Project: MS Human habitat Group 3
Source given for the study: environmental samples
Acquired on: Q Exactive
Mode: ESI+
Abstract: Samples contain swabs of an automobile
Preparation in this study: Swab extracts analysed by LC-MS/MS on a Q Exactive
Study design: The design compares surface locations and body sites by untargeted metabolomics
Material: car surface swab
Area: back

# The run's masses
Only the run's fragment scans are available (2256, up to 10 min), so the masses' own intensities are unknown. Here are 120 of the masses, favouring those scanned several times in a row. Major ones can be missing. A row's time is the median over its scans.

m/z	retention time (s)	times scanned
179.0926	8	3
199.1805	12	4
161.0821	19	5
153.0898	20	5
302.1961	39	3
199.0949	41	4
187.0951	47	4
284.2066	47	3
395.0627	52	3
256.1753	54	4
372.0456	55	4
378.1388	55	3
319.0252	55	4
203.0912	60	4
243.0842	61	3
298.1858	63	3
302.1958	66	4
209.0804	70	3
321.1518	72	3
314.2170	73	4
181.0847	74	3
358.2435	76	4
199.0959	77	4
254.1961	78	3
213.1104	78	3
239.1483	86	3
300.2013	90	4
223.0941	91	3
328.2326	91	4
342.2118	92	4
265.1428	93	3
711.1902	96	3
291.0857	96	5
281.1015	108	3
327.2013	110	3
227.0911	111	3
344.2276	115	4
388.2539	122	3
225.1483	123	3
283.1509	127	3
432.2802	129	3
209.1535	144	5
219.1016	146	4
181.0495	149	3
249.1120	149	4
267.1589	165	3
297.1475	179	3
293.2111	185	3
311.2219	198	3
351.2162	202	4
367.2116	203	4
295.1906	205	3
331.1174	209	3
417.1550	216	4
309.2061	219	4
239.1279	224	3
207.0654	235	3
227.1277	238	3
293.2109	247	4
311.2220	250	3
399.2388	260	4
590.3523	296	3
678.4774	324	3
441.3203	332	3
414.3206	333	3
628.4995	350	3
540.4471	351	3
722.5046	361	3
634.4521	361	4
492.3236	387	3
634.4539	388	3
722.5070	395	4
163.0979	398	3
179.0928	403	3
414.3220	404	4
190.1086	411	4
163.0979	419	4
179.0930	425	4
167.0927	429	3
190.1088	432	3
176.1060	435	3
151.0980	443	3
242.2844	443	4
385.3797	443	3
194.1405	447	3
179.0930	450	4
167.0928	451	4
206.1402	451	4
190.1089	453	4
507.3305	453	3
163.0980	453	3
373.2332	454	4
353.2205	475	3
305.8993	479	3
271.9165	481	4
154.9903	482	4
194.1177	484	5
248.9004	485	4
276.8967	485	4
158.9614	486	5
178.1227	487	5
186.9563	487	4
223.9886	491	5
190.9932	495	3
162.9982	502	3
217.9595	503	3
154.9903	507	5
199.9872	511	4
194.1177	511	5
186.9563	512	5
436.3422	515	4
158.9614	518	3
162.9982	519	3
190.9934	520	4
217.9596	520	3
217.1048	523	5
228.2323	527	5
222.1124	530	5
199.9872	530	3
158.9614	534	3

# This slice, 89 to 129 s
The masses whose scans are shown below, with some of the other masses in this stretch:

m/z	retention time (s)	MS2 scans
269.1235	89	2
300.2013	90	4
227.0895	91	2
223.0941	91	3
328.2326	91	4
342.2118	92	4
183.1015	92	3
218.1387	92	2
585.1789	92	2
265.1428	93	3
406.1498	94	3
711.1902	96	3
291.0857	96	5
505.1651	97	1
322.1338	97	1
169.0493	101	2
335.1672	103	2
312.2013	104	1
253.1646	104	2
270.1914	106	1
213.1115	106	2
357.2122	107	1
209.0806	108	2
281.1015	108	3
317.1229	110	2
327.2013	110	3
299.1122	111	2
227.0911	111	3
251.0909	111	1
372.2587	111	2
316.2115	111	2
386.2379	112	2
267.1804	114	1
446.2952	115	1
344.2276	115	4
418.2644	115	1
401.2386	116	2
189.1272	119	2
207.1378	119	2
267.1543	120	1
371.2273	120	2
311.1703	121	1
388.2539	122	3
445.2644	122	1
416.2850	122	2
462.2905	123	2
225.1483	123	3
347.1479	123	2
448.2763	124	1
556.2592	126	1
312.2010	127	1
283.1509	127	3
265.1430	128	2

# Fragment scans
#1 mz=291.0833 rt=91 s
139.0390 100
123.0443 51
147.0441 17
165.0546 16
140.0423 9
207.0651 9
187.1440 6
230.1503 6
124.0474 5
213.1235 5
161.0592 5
By mass alone: 139.0390 C7H7O3+, 123.0443 C7H7O2+. No formula scored well. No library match.

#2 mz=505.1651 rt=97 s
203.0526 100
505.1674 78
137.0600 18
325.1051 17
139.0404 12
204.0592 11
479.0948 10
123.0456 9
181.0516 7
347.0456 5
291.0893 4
No formula scored well. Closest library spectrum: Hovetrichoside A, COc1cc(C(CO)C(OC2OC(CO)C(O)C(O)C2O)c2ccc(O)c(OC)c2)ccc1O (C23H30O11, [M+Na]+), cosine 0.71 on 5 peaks; too weak to name it.

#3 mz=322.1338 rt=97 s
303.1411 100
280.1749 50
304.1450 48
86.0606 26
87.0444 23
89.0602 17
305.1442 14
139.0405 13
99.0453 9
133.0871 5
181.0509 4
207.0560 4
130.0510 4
By mass alone: 89.0602 C4H9O2+, 87.0444 C4H7O2+, 86.0606 C4H8NO+. No formula scored well. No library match.

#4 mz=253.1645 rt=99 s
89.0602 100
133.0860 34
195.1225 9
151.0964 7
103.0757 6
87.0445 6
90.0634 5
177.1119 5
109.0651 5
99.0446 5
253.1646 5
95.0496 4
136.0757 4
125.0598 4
The ion is C11H25O6+.
Assigned peaks: 253.1646 C11H25O6+ precursor; 195.1225 C8H19O5+ (C3H6O lost); 151.0964 C6H15O4+; 125.0598 C7H9O2+; 109.0651 C7H9O+; 103.0757 C5H11O2+; 99.0446 C5H7O2+; 95.0496 C6H7O+; 89.0602 C4H9O2+; 87.0445 C4H7O2+

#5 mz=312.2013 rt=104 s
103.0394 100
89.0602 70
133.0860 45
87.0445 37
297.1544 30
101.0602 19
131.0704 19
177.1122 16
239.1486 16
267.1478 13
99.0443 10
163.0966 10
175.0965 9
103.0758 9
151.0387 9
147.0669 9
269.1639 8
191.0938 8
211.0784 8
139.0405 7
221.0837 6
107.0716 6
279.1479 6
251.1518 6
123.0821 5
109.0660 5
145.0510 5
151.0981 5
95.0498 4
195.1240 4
C13H30NO7+; most likely C13H26O7 as [M+NH4]+. No structure assigned.
Assigned peaks: 239.1486 C10H23O6+ (C3H7NO lost); 163.0966 C7H15O4+; 151.0387 C8H7O3+; 131.0704 C6H11O3+; 103.0758 C5H11O2+; 103.0394 C4H7O3+; 101.0602 C5H9O2+; 99.0443 C5H7O2+; 95.0498 C6H7O+; 89.0602 C4H9O2+; 87.0445 C4H7O2+

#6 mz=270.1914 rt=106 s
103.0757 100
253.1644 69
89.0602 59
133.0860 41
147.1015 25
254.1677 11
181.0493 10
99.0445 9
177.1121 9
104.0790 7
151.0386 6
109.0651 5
Likely 2,5,8,11,14-Pentaoxahexadecan-16-ol, COCCOCCOCCOCCOCCO (C11H24O6, [M+NH4]+).
Assigned peaks: 253.1644 C11H25O6+ (NH3 lost); 147.1015 C7H15O3+ (piece *CCOCCOCCOC); 109.0651 C7H9O+; 103.0757 C5H11O2+ (piece *CCOCCOC); 99.0445 C5H7O2+; 89.0602 C4H9O2+
Possible structures for C11H24O6 [M+NH4]+ (probability): 2,5,8,11,14-Pentaoxahexadecan-16-ol, COCCOCCOCCOCCOCCO, p=0.72; other, p=0.28

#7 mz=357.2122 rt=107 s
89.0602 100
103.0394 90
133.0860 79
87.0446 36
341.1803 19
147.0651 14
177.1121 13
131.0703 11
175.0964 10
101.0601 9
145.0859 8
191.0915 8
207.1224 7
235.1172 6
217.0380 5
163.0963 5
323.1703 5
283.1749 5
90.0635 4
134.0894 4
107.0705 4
C15H33O9+; most likely C15H32O9 as [M+H]+. No structure assigned.
Assigned peaks: 341.1803 C14H29O9+ (CH4 lost); 323.1703 C14H27O8+; 283.1749 C12H27O7+ (C3H6O2 lost); 207.1224 C9H19O5+; 191.0915 C8H15O5+; 175.0964 C8H15O4+; 163.0963 C7H15O4+; 147.0651 C6H11O4+; 145.0859 C7H13O3+; 131.0703 C6H11O3+; 107.0705 C4H11O3+; 103.0394 C4H7O3+; 101.0601 C5H9O2+; 89.0602 C4H9O2+; 87.0446 C4H7O2+
Possible structures for C15H32O9 [M+H]+ (probability): 1,3-bis[2-[2-(2-hydroxyethoxy)ethoxy]ethoxy]propan-2-ol, OCCOCCOCCOCC(O)COCCOCCOCCO, p=0.10; OCCOCCOCCOCCOCC(O)COCCOCCO (in silico), p=0.07; other, p=0.83

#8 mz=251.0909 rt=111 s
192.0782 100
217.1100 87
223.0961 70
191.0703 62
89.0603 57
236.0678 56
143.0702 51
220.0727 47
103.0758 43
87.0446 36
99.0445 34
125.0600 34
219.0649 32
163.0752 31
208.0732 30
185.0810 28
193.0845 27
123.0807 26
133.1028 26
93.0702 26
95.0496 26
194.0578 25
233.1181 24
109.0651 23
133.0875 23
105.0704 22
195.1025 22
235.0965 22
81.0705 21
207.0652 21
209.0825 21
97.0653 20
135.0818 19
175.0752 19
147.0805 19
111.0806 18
The ion is C13H15O5+.
Assigned peaks: 236.0678 C12H12O5+•; 223.0961 C12H15O4+ (CO lost); 220.0727 C12H12O4+•; 219.0649 C12H11O4+ (CH4O lost); 208.0732 C11H12O4+•; 207.0652 C11H11O4+ (C2H4O lost); 195.1025 C11H15O3+ (C2O2 lost); 194.0578 C10H10O4+•; 192.0782 C11H12O3+•; 191.0703 C11H11O3+ (C2H4O2 lost); 185.0810 C9H13O4+ (C4H2O lost); 175.0752 C11H11O2+ (C2H4O3 lost); 163.0752 C10H11O2+ (C3H4O3 lost); 147.0805 C10H11O+; 143.0702 C7H11O3+; 125.0600 C7H9O2+; 123.0807 C8H11O+; 111.0806 C7H11O+; 109.0651 C7H9O+; 105.0704 C8H9+; 103.0758 C5H11O2+; 99.0445 C5H7O2+; 97.0653 C6H9O+; 95.0496 C6H7O+; 93.0702 C7H9+; 89.0603 C4H9O2+; 87.0446 C4H7O2+; 81.0705 C6H9+

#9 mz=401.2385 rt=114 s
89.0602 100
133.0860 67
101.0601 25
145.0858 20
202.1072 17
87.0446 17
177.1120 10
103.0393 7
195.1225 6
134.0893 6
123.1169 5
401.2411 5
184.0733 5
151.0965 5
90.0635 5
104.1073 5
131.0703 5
The ion is C17H37O10+.
Assigned peaks: 401.2411 C17H37O10+ precursor; 195.1225 C8H19O5+; 151.0965 C6H15O4+; 145.0858 C7H13O3+; 131.0703 C6H11O3+; 123.1169 C9H15+; 103.0393 C4H7O3+; 101.0601 C5H9O2+; 89.0602 C4H9O2+; 87.0446 C4H7O2+

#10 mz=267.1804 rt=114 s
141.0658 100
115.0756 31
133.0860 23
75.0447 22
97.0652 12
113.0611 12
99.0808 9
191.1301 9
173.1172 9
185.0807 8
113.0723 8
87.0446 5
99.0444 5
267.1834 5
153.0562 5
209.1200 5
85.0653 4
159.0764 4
Tentative composition C12H27O6+.

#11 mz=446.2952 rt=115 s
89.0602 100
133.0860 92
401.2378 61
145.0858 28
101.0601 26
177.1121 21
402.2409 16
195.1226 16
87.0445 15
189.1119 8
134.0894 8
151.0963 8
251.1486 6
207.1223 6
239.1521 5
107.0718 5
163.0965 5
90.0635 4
C19H44NO10+; most likely C19H40O10 as [M+NH4]+. No structure assigned.
Assigned peaks: 401.2378 C17H37O10+ (C2H7N lost); 207.1223 C9H19O5+; 195.1226 C8H19O5+; 189.1119 C9H17O4+; 163.0965 C7H15O4+; 151.0963 C6H15O4+; 145.0858 C7H13O3+; 101.0601 C5H9O2+; 89.0602 C4H9O2+; 87.0445 C4H7O2+

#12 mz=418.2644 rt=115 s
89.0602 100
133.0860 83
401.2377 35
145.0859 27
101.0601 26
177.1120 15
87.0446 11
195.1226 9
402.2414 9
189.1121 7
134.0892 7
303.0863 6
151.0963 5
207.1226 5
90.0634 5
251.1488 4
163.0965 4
C17H40NO10+; most likely C17H36O10 as [M+NH4]+. No structure assigned. Likely class: Glycerolipids.
Assigned peaks: 401.2377 C17H37O10+ (NH3 lost); 207.1226 C9H19O5+; 195.1226 C8H19O5+; 189.1121 C9H17O4+; 163.0965 C7H15O4+; 151.0963 C6H15O4+; 145.0859 C7H13O3+; 101.0601 C5H9O2+; 89.0602 C4H9O2+; 87.0446 C4H7O2+
Possible structures for C17H36O10 [M+NH4]+ (probability): OCCOCCOCCOCCOCCOCC(O)COCCOCCO (in silico), p=0.08; OCCOCCOCCOCCOCC(O)COCCOCCOCCO (in silico), p=0.07; other, p=0.85

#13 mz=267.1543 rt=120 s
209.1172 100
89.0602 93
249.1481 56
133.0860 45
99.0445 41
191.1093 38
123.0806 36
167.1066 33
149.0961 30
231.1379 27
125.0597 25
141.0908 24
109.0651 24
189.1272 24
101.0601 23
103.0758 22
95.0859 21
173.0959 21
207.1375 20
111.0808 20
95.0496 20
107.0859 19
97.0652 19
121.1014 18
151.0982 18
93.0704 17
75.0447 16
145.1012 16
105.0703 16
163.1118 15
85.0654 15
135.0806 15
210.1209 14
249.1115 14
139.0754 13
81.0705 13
By mass alone: 163.1118 C11H15O+, 149.0961 C10H13O+, 145.1012 C11H13+, 123.0806 C8H11O+, 121.1014 C9H13+, 111.0808 C7H11O+, 109.0651 C7H9O+, 107.0859 C8H11+, 105.0703 C8H9+, 103.0758 C5H11O2+, 101.0601 C5H9O2+, 97.0652 C6H9O+, 95.0859 C7H11+, 95.0496 C6H7O+, 93.0704 C7H9+, 89.0602 C4H9O2+, 85.0654 C5H9O+, 81.0705 C6H9+, 75.0447 C3H7O2+. No formula scored well. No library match.

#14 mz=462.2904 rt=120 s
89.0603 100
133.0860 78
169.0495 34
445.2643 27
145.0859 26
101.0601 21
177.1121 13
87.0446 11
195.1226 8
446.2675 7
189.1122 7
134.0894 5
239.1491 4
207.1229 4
C19H44NO11+; most likely C19H40O11 as [M+NH4]+. No structure assigned.
Assigned peaks: 445.2643 C19H41O11+ (NH3 lost); 239.1491 C10H23O6+; 207.1229 C9H19O5+; 195.1226 C8H19O5+; 189.1122 C9H17O4+; 169.0495 C8H9O4+; 145.0859 C7H13O3+; 101.0601 C5H9O2+; 89.0603 C4H9O2+; 87.0446 C4H7O2+

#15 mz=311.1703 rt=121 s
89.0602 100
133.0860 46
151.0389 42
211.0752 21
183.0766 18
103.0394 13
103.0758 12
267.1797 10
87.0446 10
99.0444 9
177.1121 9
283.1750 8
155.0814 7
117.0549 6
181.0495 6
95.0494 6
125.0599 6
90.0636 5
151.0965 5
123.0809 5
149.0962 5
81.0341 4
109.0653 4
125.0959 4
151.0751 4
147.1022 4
Tentatively O=COCCOCCOCCOCCOCCOCCO (C13H26O8, [M+H]+). This scan alone may not settle the call.
Assigned peaks: 283.1750 C12H27O7+ (CO lost); 267.1797 C12H27O6+ (CO2 lost); 151.0965 C6H15O4+; 151.0751 C9H11O2+; 151.0389 C8H7O3+; 149.0962 C10H13O+; 147.1022 C7H15O3+; 125.0959 C8H13O+; 125.0599 C7H9O2+; 123.0809 C8H11O+; 117.0549 C5H9O3+; 109.0653 C7H9O+; 103.0758 C5H11O2+; 103.0394 C4H7O3+; 99.0444 C5H7O2+; 95.0494 C6H7O+; 89.0602 C4H9O2+; 87.0446 C4H7O2+; 81.0341 C5H5O+
Possible structures for C13H26O8 [M+H]+ (probability): O=COCCOCCOCCOCCOCCOCCO, p=0.64; other, p=0.36

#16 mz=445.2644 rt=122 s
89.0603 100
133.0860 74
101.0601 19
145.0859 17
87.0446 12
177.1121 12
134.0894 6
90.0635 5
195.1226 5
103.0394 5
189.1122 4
Elutes with scan 14, and together they fit one molecule, C19H40O11, as [M+NH4]+ there and [M+H]+ here. That would make the ion C19H41O11+.
Assigned peaks: 195.1226 C8H19O5+; 189.1122 C9H17O4+; 145.0859 C7H13O3+; 103.0394 C4H7O3+; 101.0601 C5H9O2+; 89.0603 C4H9O2+; 87.0446 C4H7O2+

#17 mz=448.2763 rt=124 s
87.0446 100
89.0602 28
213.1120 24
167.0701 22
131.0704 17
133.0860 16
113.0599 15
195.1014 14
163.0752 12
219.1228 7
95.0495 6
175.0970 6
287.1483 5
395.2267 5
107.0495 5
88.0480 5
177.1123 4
Tentative composition C18H42NO11+.
Assigned peaks: 395.2267 C18H35O9+ (2 H2O + NH3 lost); 219.1228 C10H19O5+; 213.1120 C11H17O4+; 195.1014 C11H15O3+; 175.0970 C8H15O4+; 167.0701 C9H11O3+; 163.0752 C10H11O2+; 131.0704 C6H11O3+; 113.0599 C6H9O2+; 107.0495 C7H7O+; 95.0495 C6H7O+; 89.0602 C4H9O2+; 87.0446 C4H7O2+

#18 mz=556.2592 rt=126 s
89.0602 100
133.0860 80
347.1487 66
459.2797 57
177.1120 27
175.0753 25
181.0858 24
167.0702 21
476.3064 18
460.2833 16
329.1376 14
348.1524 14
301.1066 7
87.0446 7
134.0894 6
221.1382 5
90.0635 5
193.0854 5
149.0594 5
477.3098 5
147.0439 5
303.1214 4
By mass alone: 89.0602 C4H9O2+, 87.0446 C4H7O2+. No formula scored well. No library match.

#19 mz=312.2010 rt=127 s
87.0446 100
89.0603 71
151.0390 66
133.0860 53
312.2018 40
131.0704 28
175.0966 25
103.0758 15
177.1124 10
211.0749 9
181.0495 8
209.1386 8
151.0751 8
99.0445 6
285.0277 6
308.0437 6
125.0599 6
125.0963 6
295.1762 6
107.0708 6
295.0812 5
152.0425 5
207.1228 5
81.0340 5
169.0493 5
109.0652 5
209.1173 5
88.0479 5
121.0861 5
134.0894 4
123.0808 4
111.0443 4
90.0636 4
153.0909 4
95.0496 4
C13H30NO7+; most likely C13H26O7 as [M+NH4]+. No structure assigned.
Assigned peaks: 312.2018 C13H30NO7+ precursor; 295.1762 C13H27O7+ (NH3 lost); 209.1386 C9H21O5+; 209.1173 C12H17O3+; 207.1228 C9H19O5+; 169.0493 C8H9O4+; 153.0909 C9H13O2+; 151.0751 C9H11O2+; 151.0390 C8H7O3+; 131.0704 C6H11O3+; 125.0963 C8H13O+; 125.0599 C7H9O2+; 123.0808 C8H11O+; 121.0861 C5H13O3+; 111.0443 C6H7O2+; 109.0652 C7H9O+; 107.0708 C4H11O3+; 103.0758 C5H11O2+; 99.0445 C5H7O2+; 95.0496 C6H7O+; 89.0603 C4H9O2+; 87.0446 C4H7O2+; 81.0340 C5H5O+
Possible structures for C13H26O7 [M+NH4]+ (probability): COCCOCCOCCOCCOCCC(=O)OC, p=0.23; OCCOCCOCCOCCOCCOCC1CO1, p=0.04; other, p=0.73

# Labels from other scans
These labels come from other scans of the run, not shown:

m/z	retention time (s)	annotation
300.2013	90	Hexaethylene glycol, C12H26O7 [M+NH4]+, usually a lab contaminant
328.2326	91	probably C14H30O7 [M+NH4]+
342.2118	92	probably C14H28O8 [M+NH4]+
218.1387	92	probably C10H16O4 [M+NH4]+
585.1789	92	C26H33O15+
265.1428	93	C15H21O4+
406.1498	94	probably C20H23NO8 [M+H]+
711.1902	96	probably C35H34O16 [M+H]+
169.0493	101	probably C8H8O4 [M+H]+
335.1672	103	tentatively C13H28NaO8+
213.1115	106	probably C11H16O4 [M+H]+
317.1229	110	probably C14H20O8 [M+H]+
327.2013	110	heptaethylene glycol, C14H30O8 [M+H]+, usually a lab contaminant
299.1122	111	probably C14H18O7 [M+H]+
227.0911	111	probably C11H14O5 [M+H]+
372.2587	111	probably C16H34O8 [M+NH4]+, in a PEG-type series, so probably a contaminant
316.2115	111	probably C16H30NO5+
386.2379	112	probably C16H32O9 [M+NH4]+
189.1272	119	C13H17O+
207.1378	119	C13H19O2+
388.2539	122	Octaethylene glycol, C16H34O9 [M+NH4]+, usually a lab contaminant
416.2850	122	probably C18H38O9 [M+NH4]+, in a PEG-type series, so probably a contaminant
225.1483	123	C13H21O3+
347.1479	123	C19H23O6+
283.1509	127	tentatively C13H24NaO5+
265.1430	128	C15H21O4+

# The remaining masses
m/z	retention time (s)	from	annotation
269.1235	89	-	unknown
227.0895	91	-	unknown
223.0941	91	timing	probably [M+Na]+ of the molecule that gives 218.1387 (C10H16O4)
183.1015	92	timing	probably [M+H-H2O]+ of the molecule that gives 218.1387 (C10H16O4)
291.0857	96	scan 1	unknown
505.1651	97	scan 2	unknown
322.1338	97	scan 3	unknown
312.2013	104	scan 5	probably C13H26O7 [M+NH4]+
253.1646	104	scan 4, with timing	probably [M+H]+ of the molecule that gives 270.1914 (likely 2,5,8,11,14-Pentaoxahexadecan-16-ol), usually a lab contaminant
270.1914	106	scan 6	likely 2,5,8,11,14-Pentaoxahexadecan-16-ol, C11H24O6 [M+NH4]+, usually a lab contaminant
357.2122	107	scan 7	probably C15H32O9 [M+H]+, in a PEG-type series, so probably a contaminant
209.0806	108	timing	probably [M+H-H2O]+ of the molecule that gives 227.0911 (C11H14O5)
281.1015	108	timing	probably [M+H-2H2O]+ of the molecule that gives 317.1229 (C14H20O8)
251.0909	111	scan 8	C13H15O5+
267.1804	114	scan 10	tentatively C12H27O6+
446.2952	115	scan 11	probably C19H40O10 [M+NH4]+
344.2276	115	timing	probably [M+NH4]+ of the molecule that gives 327.2013 (heptaethylene glycol), usually a lab contaminant
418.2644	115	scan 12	probably C17H36O10 [M+NH4]+, in a PEG-type series, so probably a contaminant
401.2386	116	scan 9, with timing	probably [M+H]+ of the molecule that gives 418.2644 (C17H36O10), in a PEG-type series, so probably a contaminant
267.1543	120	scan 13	unknown
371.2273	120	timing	probably [M+H]+ of the molecule that gives 388.2539 (Octaethylene glycol), usually a lab contaminant
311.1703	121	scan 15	tentatively O=COCCOCCOCCOCCOCCOCCO, C13H26O8 [M+H]+, usually a lab contaminant
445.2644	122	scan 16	probably C19H40O11 [M+H]+, in a PEG-type series, so probably a contaminant
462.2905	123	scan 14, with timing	probably [M+NH4]+ of the molecule that gives 445.2644 (C19H40O11), in a PEG-type series, so probably a contaminant
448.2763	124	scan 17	tentatively C18H42NO11+
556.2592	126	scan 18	unknown
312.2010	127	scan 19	probably C13H26O7 [M+NH4]+

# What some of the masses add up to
- At 92 s, 3 masses probably come from one molecule, C10H16O4: 218.1387 [M+NH4]+, 223.0941 [M+Na]+ and 183.1015 [M+H-H2O]+.
- At 106 s, 2 masses probably come from one molecule, likely 2,5,8,11,14-Pentaoxahexadecan-16-ol (C11H24O6), usually a lab contaminant: 270.1914 [M+NH4]+ and 253.1646 [M+H]+.
- At 110 s, 2 masses probably come from one molecule, C14H20O8: 317.1229 [M+H]+ and 281.1015 [M+H-2H2O]+.
- At 110 s, 2 masses probably come from one molecule, heptaethylene glycol (C14H30O8), usually a lab contaminant: 327.2013 [M+H]+ and 344.2276 [M+NH4]+.
- At 111 s, 2 masses probably come from one molecule, C11H14O5: 227.0911 [M+H]+ and 209.0806 [M+H-H2O]+.
- At 115 s, 2 masses probably come from one molecule, C17H36O10, in a PEG-type series, so probably a contaminant: 418.2644 [M+NH4]+ and 401.2386 [M+H]+.
- At 122 s, 2 masses probably come from one molecule, Octaethylene glycol (C16H34O9), usually a lab contaminant: 388.2539 [M+NH4]+ and 371.2273 [M+H]+.
- At 122 s, 2 masses probably come from one molecule, C19H40O11, in a PEG-type series, so probably a contaminant: 445.2644 [M+H]+ and 462.2905 [M+NH4]+.